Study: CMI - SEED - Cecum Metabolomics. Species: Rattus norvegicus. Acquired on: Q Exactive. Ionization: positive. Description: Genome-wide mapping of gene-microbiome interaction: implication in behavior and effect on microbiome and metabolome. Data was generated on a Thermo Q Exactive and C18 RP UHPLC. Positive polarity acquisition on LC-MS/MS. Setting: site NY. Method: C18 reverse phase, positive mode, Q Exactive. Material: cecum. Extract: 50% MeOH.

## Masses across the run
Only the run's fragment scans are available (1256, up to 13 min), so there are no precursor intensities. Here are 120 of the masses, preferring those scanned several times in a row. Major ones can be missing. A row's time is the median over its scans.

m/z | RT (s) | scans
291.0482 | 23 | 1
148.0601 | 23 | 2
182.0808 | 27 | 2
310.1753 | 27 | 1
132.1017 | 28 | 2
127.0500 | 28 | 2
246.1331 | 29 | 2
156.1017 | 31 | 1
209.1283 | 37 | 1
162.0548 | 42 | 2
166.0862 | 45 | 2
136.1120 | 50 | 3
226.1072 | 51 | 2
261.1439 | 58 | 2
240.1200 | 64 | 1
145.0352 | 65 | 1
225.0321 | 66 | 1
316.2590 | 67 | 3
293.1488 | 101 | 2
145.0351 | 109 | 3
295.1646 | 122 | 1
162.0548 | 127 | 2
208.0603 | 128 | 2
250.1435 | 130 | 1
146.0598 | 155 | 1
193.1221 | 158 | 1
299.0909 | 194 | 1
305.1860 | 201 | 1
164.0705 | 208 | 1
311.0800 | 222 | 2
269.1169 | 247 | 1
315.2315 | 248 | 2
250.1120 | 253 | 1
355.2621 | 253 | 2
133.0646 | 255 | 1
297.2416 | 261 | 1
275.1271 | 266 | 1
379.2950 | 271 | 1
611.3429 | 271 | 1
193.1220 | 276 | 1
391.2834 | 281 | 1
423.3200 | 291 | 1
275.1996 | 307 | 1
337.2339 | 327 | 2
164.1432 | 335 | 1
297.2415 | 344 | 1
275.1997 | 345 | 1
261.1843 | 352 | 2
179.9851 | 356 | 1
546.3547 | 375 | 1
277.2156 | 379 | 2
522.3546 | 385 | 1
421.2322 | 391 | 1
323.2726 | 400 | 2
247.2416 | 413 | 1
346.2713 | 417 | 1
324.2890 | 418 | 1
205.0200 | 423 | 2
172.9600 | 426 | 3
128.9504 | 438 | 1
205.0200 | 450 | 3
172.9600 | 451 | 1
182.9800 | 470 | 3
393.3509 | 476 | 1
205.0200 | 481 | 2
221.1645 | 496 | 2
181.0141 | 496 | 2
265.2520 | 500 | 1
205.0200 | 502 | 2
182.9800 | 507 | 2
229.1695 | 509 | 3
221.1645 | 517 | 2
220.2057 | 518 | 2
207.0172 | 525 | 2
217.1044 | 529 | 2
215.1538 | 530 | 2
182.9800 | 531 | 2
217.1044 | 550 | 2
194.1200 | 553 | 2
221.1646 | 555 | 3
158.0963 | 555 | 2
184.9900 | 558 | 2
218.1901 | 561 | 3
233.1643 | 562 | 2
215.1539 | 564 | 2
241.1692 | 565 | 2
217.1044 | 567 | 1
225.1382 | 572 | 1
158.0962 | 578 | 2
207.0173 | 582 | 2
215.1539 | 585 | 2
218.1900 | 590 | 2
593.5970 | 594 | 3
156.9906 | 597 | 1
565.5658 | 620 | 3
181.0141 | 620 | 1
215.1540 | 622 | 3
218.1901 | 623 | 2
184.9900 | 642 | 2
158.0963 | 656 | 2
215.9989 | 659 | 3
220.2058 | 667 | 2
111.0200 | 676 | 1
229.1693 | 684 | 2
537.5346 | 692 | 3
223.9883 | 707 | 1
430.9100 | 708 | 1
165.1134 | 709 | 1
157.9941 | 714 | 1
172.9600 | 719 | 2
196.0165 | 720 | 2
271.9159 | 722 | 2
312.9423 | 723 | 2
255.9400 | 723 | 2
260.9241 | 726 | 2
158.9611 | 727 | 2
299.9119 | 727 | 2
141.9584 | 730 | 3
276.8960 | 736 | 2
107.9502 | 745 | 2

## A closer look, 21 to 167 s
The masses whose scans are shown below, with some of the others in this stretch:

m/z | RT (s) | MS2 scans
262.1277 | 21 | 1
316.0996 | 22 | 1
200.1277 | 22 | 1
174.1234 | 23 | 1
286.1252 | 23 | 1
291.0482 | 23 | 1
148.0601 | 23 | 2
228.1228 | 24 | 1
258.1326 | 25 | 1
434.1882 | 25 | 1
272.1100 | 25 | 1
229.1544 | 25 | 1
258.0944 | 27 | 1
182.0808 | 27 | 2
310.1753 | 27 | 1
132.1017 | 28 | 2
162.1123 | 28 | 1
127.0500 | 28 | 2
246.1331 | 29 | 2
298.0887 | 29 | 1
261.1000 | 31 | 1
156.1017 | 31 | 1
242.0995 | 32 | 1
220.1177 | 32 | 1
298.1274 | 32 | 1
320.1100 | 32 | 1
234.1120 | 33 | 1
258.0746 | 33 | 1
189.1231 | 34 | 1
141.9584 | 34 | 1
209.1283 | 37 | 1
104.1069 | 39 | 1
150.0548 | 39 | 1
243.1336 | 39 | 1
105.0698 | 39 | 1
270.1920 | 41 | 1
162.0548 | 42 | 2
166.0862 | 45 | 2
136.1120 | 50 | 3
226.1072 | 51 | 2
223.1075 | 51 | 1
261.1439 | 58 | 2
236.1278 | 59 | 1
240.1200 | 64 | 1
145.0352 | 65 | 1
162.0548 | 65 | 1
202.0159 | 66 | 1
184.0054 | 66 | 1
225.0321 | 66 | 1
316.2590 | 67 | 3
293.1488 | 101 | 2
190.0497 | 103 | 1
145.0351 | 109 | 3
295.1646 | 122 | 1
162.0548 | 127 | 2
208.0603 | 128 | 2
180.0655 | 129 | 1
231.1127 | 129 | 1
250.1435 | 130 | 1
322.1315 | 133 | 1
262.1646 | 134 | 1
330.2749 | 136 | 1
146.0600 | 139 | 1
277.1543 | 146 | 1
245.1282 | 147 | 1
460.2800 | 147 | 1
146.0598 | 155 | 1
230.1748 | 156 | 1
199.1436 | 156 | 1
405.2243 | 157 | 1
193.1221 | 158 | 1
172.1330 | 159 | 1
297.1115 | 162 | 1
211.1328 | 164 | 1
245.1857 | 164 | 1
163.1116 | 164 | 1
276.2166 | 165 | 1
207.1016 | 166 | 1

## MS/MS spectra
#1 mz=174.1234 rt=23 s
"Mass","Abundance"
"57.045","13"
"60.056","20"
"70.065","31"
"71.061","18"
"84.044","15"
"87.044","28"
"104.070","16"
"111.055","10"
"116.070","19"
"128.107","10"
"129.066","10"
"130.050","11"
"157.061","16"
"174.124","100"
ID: C7H16N3O2+; most likely C7H15N3O2 as [M+H]+. No structure assigned. Class: Carboxylic acids and derivatives.
Peak assignments: 57.045: C2H5N2+; 70.065: C4H8N+; 71.061: C3H7N2+; 84.044: C4H6NO+; 87.044: C4H7O2+; 104.070: C4H10NO2+; 111.055: C5H7N2O+; 116.070: C5H10NO2+; 129.066: C5H9N2O2+; 174.124: C7H16N3O2+ precursor
Candidates for C7H15N3O2 [M+H]+, with the chance of each: 21% CN=C(NC)NCCCC(=O)O (in silico); 79% something else

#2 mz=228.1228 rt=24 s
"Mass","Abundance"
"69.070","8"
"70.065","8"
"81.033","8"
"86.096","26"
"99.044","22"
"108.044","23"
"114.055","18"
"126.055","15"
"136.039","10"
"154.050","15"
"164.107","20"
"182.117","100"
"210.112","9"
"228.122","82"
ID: The ion is C11H18NO4+. Class: Carboxylic acids and derivatives.
Peak assignments: 69.070: C5H9+; 70.065: C4H8N+; 81.033: C5H5O+; 86.096: C5H12N+; 99.044: C5H7O2+; 108.044: C6H6NO+; 114.055: C5H8NO2+; 126.055: C6H8NO2+; 154.050: C7H8NO3+; 164.107: C10H14NO+; 182.117: C10H16NO2+; 210.112: C11H16NO3+; 228.122: C11H18NO4+ precursor

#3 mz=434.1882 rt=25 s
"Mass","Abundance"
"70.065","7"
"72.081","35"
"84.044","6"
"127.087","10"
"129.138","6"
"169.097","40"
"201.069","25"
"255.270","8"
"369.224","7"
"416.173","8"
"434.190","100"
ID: Ion formula probably C17H32N5O4S2+.
Peak assignments: 70.065: C4H8N+; 72.081: C4H10N+; 84.044: C4H6NO+; 127.087: C6H11N2O+; 129.138: C7H17N2+; 169.097: C8H13N2O2+; 434.190: C17H32N5O4S2+ precursor

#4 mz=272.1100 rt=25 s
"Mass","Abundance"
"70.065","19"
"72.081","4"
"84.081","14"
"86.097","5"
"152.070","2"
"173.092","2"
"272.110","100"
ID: The ion is C10H19NNaO6+. Another ion of the same compound would help confirm this.
Peak assignments: 70.065: C4H8N+; 72.081: C4H10N+; 84.081: C5H10N+; 86.097: C5H12N+; 152.070: C8H10NO2+; 272.110: C10H19NNaO6+ precursor

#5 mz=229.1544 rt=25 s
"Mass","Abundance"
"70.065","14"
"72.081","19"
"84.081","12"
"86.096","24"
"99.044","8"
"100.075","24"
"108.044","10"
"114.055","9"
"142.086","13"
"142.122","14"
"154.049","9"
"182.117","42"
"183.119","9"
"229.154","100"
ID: The ion is C11H21N2O3+. A better scan would help confirm this.
Peak assignments: 70.065: C4H8N+; 72.081: C4H10N+; 84.081: C5H10N+; 86.096: C5H12N+; 99.044: C5H7O2+; 100.075: C5H10NO+; 108.044: C6H6NO+; 114.055: C5H8NO2+; 142.086: C7H12NO2+; 142.122: C8H16NO+; 182.117: C10H16NO2+; 229.154: C11H21N2O3+ precursor
Candidates for C11H20N2O3 [M]+, with the chance of each: 10% Tmap, CC(C(=O)N1CCCC1C(=O)[O-])[N+](C)(C)C; 90% something else

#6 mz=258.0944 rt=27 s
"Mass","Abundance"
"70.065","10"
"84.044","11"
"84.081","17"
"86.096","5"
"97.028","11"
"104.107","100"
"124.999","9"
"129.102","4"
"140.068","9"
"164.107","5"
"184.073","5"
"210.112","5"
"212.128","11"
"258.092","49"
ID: Ion formula probably C9H17NNaO6+. Another ion of the same compound would help confirm this.
Peak assignments: 70.065: C4H8N+; 84.044: C4H6NO+; 84.081: C5H10N+; 86.096: C5H12N+; 97.028: C5H5O2+; 104.107: C5H14NO+; 140.068: C5H11NNaO2+; 258.092: C9H17NNaO6+ precursor

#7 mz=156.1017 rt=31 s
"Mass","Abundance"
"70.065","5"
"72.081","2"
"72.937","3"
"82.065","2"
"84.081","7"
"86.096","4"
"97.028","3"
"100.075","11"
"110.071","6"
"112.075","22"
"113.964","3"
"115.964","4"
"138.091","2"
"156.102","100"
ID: Ion formula probably C8H14NO2+.
Peak assignments: 70.065: C4H8N+; 72.081: C4H10N+; 82.065: C5H8N+; 84.081: C5H10N+; 86.096: C5H12N+; 97.028: C5H5O2+; 100.075: C5H10NO+; 112.075: C6H10NO+; 138.091: C8H12NO+; 156.102: C8H14NO2+ precursor

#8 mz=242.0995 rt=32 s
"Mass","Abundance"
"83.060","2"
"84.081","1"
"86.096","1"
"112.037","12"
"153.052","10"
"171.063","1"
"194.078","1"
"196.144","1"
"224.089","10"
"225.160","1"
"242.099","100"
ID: Level 2: pantothenic acid | C9H17NO5 | [M+Na]+ | CC(C)(CO)C(O)C(=O)NCCC(=O)O Regioisomers cannot be ruled out by MS2.
Peak assignments: 112.037: C3H7NNaO2+; 153.052: C6H10NaO3+; 171.063: C6H12NaO4+; 194.078: C8H13NNaO3+; 224.089: C9H15NNaO4+; 242.099: C9H17NNaO5+ precursor

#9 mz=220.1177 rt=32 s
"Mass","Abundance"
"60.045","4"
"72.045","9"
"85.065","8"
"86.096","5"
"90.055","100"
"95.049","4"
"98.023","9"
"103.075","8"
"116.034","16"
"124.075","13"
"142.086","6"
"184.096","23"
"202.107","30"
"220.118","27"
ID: Appears at about the same time as scan 8, and together they fit one molecule, C9H17NO5, as [M+Na]+ there and [M+H]+ here. [M+H]+ of pantothenic acid (C9H17NO5); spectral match. CC(C)(CO)C(O)C(=O)NCCC(=O)O Regioisomers cannot be ruled out by MS2.
Peak assignments: 72.045: C3H6NO+; 85.065: C5H9O+; 86.096: C5H12N+; 90.055: C3H8NO2+; 95.049: C6H7O+; 98.023: C4H4NO2+; 103.075: C5H11O2+ from *C(O)C(C)(C)CO; 116.034: C4H6NO3+ from *C(=O)NCCC(=O)O; 124.075: C7H10NO+; 142.086: C7H12NO2+; 184.096: C9H14NO3+; 202.107: C9H16NO4+; 220.118: C9H18NO5+ precursor

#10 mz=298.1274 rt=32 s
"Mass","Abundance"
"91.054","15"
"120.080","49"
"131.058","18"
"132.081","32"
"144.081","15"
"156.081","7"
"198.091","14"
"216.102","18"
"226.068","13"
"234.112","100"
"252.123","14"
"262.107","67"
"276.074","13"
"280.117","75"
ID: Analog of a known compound (O=CC(NC(Cc1ccccc1)C(=O)O)C(O)C(O)C(O)CO); mass difference -30.0106, -CH2O. So [M+H]+ of C14H19NO6. The link is tentative.
Peak assignments: 91.054: C7H7+; 120.080: C8H10N+; 132.081: C9H10N+; 144.081: C10H10N+; 156.081: C11H10N+; 198.091: C13H12NO+; 216.102: C13H14NO2+; 234.112: C13H16NO3+; 252.123: C13H18NO4+; 262.107: C14H16NO4+; 280.117: C14H18NO5+

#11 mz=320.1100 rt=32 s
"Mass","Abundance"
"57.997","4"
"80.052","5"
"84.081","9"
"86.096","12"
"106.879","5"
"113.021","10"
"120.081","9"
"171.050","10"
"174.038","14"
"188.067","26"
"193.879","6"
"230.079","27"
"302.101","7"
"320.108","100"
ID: Elutes with scan 10, and together they fit one molecule, C14H19NO6, as [M+H]+ there and [M+Na]+ here. So this ion is probably C14H19NNaO6+.
Peak assignments: 84.081: C5H10N+; 86.096: C5H12N+; 113.021: C3H6NaO3+; 120.081: C8H10N+; 188.067: C9H11NNaO2+; 230.079: C11H13NNaO3+; 320.108: C14H19NNaO6+ precursor
Candidates for C14H19NO6 [M+Na]+, with the chance of each: 9% O=C(O)C(Cc1ccccc1)NC1OC(CO)C(O)C1O; 4% O=C(O)C(Cc1ccccc1)NCC(O)=C(O)C(O)CO; 87% something else

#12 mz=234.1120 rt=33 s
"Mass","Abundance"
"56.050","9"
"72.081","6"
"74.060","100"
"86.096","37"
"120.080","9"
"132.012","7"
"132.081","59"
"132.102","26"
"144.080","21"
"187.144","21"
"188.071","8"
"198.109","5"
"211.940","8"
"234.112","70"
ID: Ion formula probably C13H16NO3+.
Peak assignments: 56.050: C3H6N+; 72.081: C4H10N+; 74.060: C3H8NO+; 86.096: C5H12N+; 120.080: C8H10N+; 132.081: C9H10N+; 144.080: C10H10N+; 188.071: C11H10NO2+; 234.112: C13H16NO3+ precursor

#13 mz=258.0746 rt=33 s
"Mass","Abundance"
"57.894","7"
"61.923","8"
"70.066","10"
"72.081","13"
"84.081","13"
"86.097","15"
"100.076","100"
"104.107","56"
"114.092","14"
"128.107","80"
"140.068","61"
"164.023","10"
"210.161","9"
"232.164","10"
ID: Small ions: 114.092 C6H12NO+, 104.107 C5H14NO+, 100.076 C5H10NO+, 86.097 C5H12N+, 84.081 C5H10N+, 72.081 C4H10N+, 70.066 C4H8N+.

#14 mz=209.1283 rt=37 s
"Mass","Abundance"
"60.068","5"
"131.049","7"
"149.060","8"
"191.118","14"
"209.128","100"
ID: The ion is C11H17N2O2+.
Peak assignments: 131.049: C9H7O+; 149.060: C9H9O2+; 191.118: C11H15N2O+; 209.128: C11H17N2O2+ precursor

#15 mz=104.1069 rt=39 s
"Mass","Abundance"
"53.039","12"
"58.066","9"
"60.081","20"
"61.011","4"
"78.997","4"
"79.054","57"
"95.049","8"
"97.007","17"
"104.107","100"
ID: The ion is C5H14NO+.

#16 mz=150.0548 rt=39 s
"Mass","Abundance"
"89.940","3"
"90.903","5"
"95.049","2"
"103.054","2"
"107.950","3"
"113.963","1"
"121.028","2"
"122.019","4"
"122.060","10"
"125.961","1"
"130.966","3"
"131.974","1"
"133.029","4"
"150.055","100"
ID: The ion is C8H8NO2+.

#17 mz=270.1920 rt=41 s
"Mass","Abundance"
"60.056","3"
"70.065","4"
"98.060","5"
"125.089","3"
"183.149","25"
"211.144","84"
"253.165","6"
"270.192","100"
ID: C12H24N5O2+; most likely C12H23N5O2 as [M+H]+. No structure assigned.
Peak assignments: 70.065: C4H8N+; 98.060: C5H8NO+; 183.149: C10H19N2O+; 211.144: C11H19N2O2+; 253.165: C12H21N4O2+; 270.192: C12H24N5O2+ precursor
Candidates for C12H23N5O2 [M+H]+, with the chance of each: 44% cyclo(L-Leu-Arg), CC(C)CC1NC(=O)C(CCCNC(=N)N)NC1=O; 7% CCC(C)C1NC(=O)C(CCCNC(=N)N)NC1=O (in silico); 49% something else

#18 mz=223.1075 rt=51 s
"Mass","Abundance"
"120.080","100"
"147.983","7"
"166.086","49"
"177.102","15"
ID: [M+H]+ of C11H14N2O3: Glycyl-phenylalanine, NCC(=O)NC(Cc1ccccc1)C(=O)O, or an isomer much like it.
Peak assignments: 120.080: C8H10N+; 166.086: C9H12NO2+; 177.102: C10H13N2O+

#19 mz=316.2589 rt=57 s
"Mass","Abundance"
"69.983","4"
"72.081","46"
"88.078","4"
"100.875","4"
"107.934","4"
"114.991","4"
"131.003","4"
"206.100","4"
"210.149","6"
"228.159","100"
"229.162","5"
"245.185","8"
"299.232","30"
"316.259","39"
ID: C16H34N3O3+; most likely C16H33N3O3 as [M+H]+. No structure assigned.
Peak assignments: 72.081: C4H10N+; 228.159: C12H22NO3+; 245.185: C12H25N2O3+; 299.232: C16H31N2O3+; 316.259: C16H34N3O3+ precursor
Candidates for C16H33N3O3 [M+H]+, with the chance of each: 14% NCCCCNCCCNC(=O)CCCCCCCC(=O)O (in silico); 6% NCCCNCCCCNC(=O)CCCCCCCC(=O)O (in silico); 80% something else

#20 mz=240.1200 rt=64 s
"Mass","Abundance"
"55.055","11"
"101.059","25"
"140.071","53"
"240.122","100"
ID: C12H18NO4+; most likely C12H17NO4 as [M+H]+. No structure assigned.
Peak assignments: 55.055: C4H7+; 101.059: C5H9O2+; 140.071: C7H10NO2+; 240.122: C12H18NO4+ precursor

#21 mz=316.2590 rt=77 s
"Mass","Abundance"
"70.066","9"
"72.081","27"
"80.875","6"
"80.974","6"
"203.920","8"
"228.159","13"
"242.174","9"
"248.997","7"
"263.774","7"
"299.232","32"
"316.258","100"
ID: C16H34N3O3+; most likely C16H33N3O3 as [M+H]+. No structure assigned.
Peak assignments: 70.066: C4H8N+; 72.081: C4H10N+; 228.159: C12H22NO3+; 242.174: C13H24NO3+; 299.232: C16H31N2O3+; 316.258: C16H34N3O3+ precursor
Candidates for C16H33N3O3 [M+H]+, with the chance of each: 12% NCCCCNCCCNC(=O)CCCCCCCC(=O)O (in silico); 3% CC(C)(CCC(=O)O)CCC(=O)NCCCNCCCCN (in silico); 85% something else

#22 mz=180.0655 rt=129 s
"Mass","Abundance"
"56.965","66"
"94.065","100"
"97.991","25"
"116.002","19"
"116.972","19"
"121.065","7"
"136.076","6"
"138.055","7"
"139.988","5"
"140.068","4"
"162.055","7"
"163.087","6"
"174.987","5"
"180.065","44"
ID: [M+H]+ of C9H9NO3, probably 4-Acetamidobenzoic acid, CC(=O)Nc1ccc(C(=O)O)cc1.

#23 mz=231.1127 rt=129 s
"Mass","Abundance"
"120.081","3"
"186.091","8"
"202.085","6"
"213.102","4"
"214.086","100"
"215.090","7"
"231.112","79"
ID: C13H15N2O2+; most likely C13H14N2O2 as [M+H]+. No structure assigned.
Peak assignments: 186.091: C12H12NO+; 202.085: C12H12NO2+; 214.086: C13H12NO2+; 231.112: C13H15N2O2+ precursor

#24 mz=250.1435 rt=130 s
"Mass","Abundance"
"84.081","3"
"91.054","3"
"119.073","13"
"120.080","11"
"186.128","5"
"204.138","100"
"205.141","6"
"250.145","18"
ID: The ion is C14H20NO3+.
Peak assignments: 119.073: C8H9N+•; 120.080: C8H10N+; 186.128: C13H16N+; 204.138: C13H18NO+; 250.145: C14H20NO3+ precursor

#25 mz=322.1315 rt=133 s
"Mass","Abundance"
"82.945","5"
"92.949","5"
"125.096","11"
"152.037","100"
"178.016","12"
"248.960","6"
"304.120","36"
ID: Formula candidates: C13H24NO6S+, score 0.89. The first would be C13H23NO6S as [M+H]+. Under C13H24NO6S+: peaks explained: 304.120 C13H22NO5S+, 178.016 C5H8NO4S+, 152.037 C4H10NO3S+, 125.096 C8H13O+. Mass differences fit H2O to 304.120.

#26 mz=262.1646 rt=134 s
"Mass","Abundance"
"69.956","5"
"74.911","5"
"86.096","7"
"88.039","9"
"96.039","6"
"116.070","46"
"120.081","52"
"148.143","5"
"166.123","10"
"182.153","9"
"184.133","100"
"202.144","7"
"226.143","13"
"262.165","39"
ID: C12H24NO5+; most likely C12H23NO5 as [M+H]+. No structure assigned.
Peak assignments: 86.096: C5H12N+; 88.039: C3H6NO2+; 116.070: C5H10NO2+; 120.081: C8H10N+; 166.123: C10H16NO+; 182.153: C11H20NO+; 184.133: C10H18NO2+; 202.144: C10H20NO3+; 226.143: C12H20NO3+; 262.165: C12H24NO5+ precursor

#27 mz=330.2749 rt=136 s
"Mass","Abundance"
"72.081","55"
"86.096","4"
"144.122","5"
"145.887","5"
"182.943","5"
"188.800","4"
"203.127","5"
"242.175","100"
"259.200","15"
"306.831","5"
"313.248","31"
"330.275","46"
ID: C17H36N3O3+; most likely C17H35N3O3 as [M+H]+. No structure assigned.
Peak assignments: 72.081: C4H10N+; 242.175: C13H24NO3+; 313.248: C17H33N2O3+; 330.275: C17H36N3O3+ precursor
Candidates for C17H35N3O3 [M+H]+, with the chance of each: 14% NCCCCNCCCNC(=O)CCCCCCCCC(=O)O (in silico); 7% NCCCNCCCCNC(=O)CCCCCCCCC(=O)O (in silico); 79% something else

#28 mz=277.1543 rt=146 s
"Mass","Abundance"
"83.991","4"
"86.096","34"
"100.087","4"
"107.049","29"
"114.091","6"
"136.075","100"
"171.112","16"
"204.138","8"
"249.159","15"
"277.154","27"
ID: Putatively Cyclo(Tyr-Leu) (C15H20N2O3, [M+H]+): CC(C)CC1NC(=O)C(Cc2ccc(O)cc2)NC1=O Isomers are not excluded.
Peak assignments: 86.096: C5H12N+; 107.049: C7H7O+; 136.075: C8H10NO+; 171.112: C8H15N2O2+; 249.159: C14H21N2O2+; 277.154: C15H21N2O3+ precursor

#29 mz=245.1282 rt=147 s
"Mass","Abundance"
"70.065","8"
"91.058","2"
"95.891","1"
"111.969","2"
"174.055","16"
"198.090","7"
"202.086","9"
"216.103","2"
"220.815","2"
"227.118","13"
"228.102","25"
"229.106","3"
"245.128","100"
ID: C14H17N2O2+; most likely C14H16N2O2 as [M+H]+. No structure assigned.
Peak assignments: 70.065: C4H8N+; 174.055: C10H8NO2+; 198.090: C13H12NO+; 202.086: C12H12NO2+; 227.118: C14H15N2O+; 228.102: C14H14NO2+; 245.128: C14H17N2O2+ precursor

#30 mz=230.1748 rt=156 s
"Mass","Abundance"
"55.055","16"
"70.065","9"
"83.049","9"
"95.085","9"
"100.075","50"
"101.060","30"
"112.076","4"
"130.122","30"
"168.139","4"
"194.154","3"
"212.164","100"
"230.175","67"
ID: The ion is C12H24NO3+.
Peak assignments: 55.055: C4H7+; 70.065: C4H8N+; 83.049: C5H7O+; 95.085: C7H11+; 100.075: C5H10NO+; 101.060: C5H9O2+; 130.122: C7H16NO+; 212.164: C12H22NO2+; 230.175: C12H24NO3+ precursor

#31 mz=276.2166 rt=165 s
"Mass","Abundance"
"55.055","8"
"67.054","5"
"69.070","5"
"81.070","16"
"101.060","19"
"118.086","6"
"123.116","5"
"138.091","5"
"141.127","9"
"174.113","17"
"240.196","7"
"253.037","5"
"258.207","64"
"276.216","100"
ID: C14H30NO4+; most likely C14H29NO4 as [M+H]+. No structure assigned.
Peak assignments: 55.055: C4H7+; 67.054: C5H7+; 69.070: C5H9+; 81.070: C6H9+; 101.060: C5H9O2+; 118.086: C5H12NO2+; 123.116: C9H15+; 138.091: C8H12NO+; 141.127: C9H17O+; 174.113: C8H16NO3+; 240.196: C14H26NO2+; 258.207: C14H28NO3+; 276.216: C14H30NO4+ precursor

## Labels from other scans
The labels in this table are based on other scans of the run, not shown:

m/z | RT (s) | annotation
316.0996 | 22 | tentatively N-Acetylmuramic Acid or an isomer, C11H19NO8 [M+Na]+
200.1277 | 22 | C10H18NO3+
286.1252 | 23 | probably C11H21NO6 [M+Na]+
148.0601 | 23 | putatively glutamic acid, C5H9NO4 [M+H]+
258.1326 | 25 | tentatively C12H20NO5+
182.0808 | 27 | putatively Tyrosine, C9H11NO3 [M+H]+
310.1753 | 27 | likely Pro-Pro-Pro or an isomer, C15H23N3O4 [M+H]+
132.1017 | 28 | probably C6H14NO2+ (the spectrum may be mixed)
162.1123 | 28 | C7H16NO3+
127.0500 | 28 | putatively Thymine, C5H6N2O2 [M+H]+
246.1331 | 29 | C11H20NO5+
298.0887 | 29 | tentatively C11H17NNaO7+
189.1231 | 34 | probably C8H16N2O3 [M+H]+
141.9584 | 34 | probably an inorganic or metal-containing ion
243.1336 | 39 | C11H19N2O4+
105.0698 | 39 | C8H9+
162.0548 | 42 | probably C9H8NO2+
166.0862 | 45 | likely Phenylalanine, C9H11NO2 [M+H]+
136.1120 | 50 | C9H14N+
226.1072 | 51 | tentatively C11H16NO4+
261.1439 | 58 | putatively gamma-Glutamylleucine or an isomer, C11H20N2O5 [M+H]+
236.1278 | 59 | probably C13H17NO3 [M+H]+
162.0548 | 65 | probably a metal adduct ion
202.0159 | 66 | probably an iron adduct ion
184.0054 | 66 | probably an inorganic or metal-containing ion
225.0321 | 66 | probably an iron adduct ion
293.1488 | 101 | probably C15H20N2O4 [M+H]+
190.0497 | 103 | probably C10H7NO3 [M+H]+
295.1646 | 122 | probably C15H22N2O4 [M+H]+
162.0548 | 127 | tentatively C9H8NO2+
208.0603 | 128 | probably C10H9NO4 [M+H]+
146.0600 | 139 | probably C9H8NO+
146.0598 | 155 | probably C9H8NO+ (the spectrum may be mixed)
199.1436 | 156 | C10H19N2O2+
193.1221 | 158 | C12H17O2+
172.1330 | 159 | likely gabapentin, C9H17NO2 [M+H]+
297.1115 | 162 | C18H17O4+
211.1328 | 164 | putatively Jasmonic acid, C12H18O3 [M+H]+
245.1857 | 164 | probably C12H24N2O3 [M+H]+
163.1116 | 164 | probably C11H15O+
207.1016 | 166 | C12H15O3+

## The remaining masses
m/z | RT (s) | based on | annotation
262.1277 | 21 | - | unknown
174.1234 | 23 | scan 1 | probably C7H15N3O2 [M+H]+
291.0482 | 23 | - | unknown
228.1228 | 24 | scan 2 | C11H18NO4+
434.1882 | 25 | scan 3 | tentatively C17H32N5O4S2+
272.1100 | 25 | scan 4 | probably C10H19NNaO6+
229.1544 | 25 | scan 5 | probably C11H21N2O3+
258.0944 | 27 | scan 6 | tentatively C9H17NNaO6+
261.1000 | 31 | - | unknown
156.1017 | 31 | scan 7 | tentatively C8H14NO2+
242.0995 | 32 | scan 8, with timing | probably [M+Na]+ of the molecule that gives 220.1177 (putatively pantothenic acid)
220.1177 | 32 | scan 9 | putatively pantothenic acid, C9H17NO5 [M+H]+
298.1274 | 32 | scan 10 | probably C14H19NO6 [M+H]+
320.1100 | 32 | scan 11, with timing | probably [M+Na]+ of the molecule that gives 298.1274 (C14H19NO6)
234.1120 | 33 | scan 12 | tentatively C13H16NO3+
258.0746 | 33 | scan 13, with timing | probably [M+K]+ of the molecule that gives 220.1177 (putatively pantothenic acid)
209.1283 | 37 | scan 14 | C11H17N2O2+
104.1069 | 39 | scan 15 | probably C5H14NO+
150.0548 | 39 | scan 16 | probably C8H8NO2+
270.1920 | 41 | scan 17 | probably C12H23N5O2 [M+H]+
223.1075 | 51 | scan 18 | Glycyl-phenylalanine or an isomer, C11H14N2O3 [M+H]+
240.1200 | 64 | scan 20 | probably C12H17NO4 [M+H]+
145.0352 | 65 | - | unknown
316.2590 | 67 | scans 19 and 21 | probably C16H33N3O3 [M+H]+
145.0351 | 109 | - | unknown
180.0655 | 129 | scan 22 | likely 4-Acetamidobenzoic acid, C9H9NO3 [M+H]+
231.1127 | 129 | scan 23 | probably C13H14N2O2 [M+H]+
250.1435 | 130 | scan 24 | C14H20NO3+
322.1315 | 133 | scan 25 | unknown
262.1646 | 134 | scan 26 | probably C12H23NO5 [M+H]+
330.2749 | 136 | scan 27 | probably C17H35N3O3 [M+H]+
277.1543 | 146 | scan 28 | putatively Cyclo(Tyr-Leu) or an isomer, C15H20N2O3 [M+H]+
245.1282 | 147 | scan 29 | probably C14H16N2O2 [M+H]+
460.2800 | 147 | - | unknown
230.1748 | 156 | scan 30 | C12H24NO3+
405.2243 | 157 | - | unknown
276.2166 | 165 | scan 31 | probably C14H29NO4 [M+H]+

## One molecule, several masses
- At 32 s, 3 masses probably come from one molecule, putatively pantothenic acid (C9H17NO5): 220.1177 [M+H]+, 242.0995 [M+Na]+ and 258.0746 [M+K]+.
- At 32 s, 2 masses probably come from one molecule, C14H19NO6: 298.1274 [M+H]+ and 320.1100 [M+Na]+.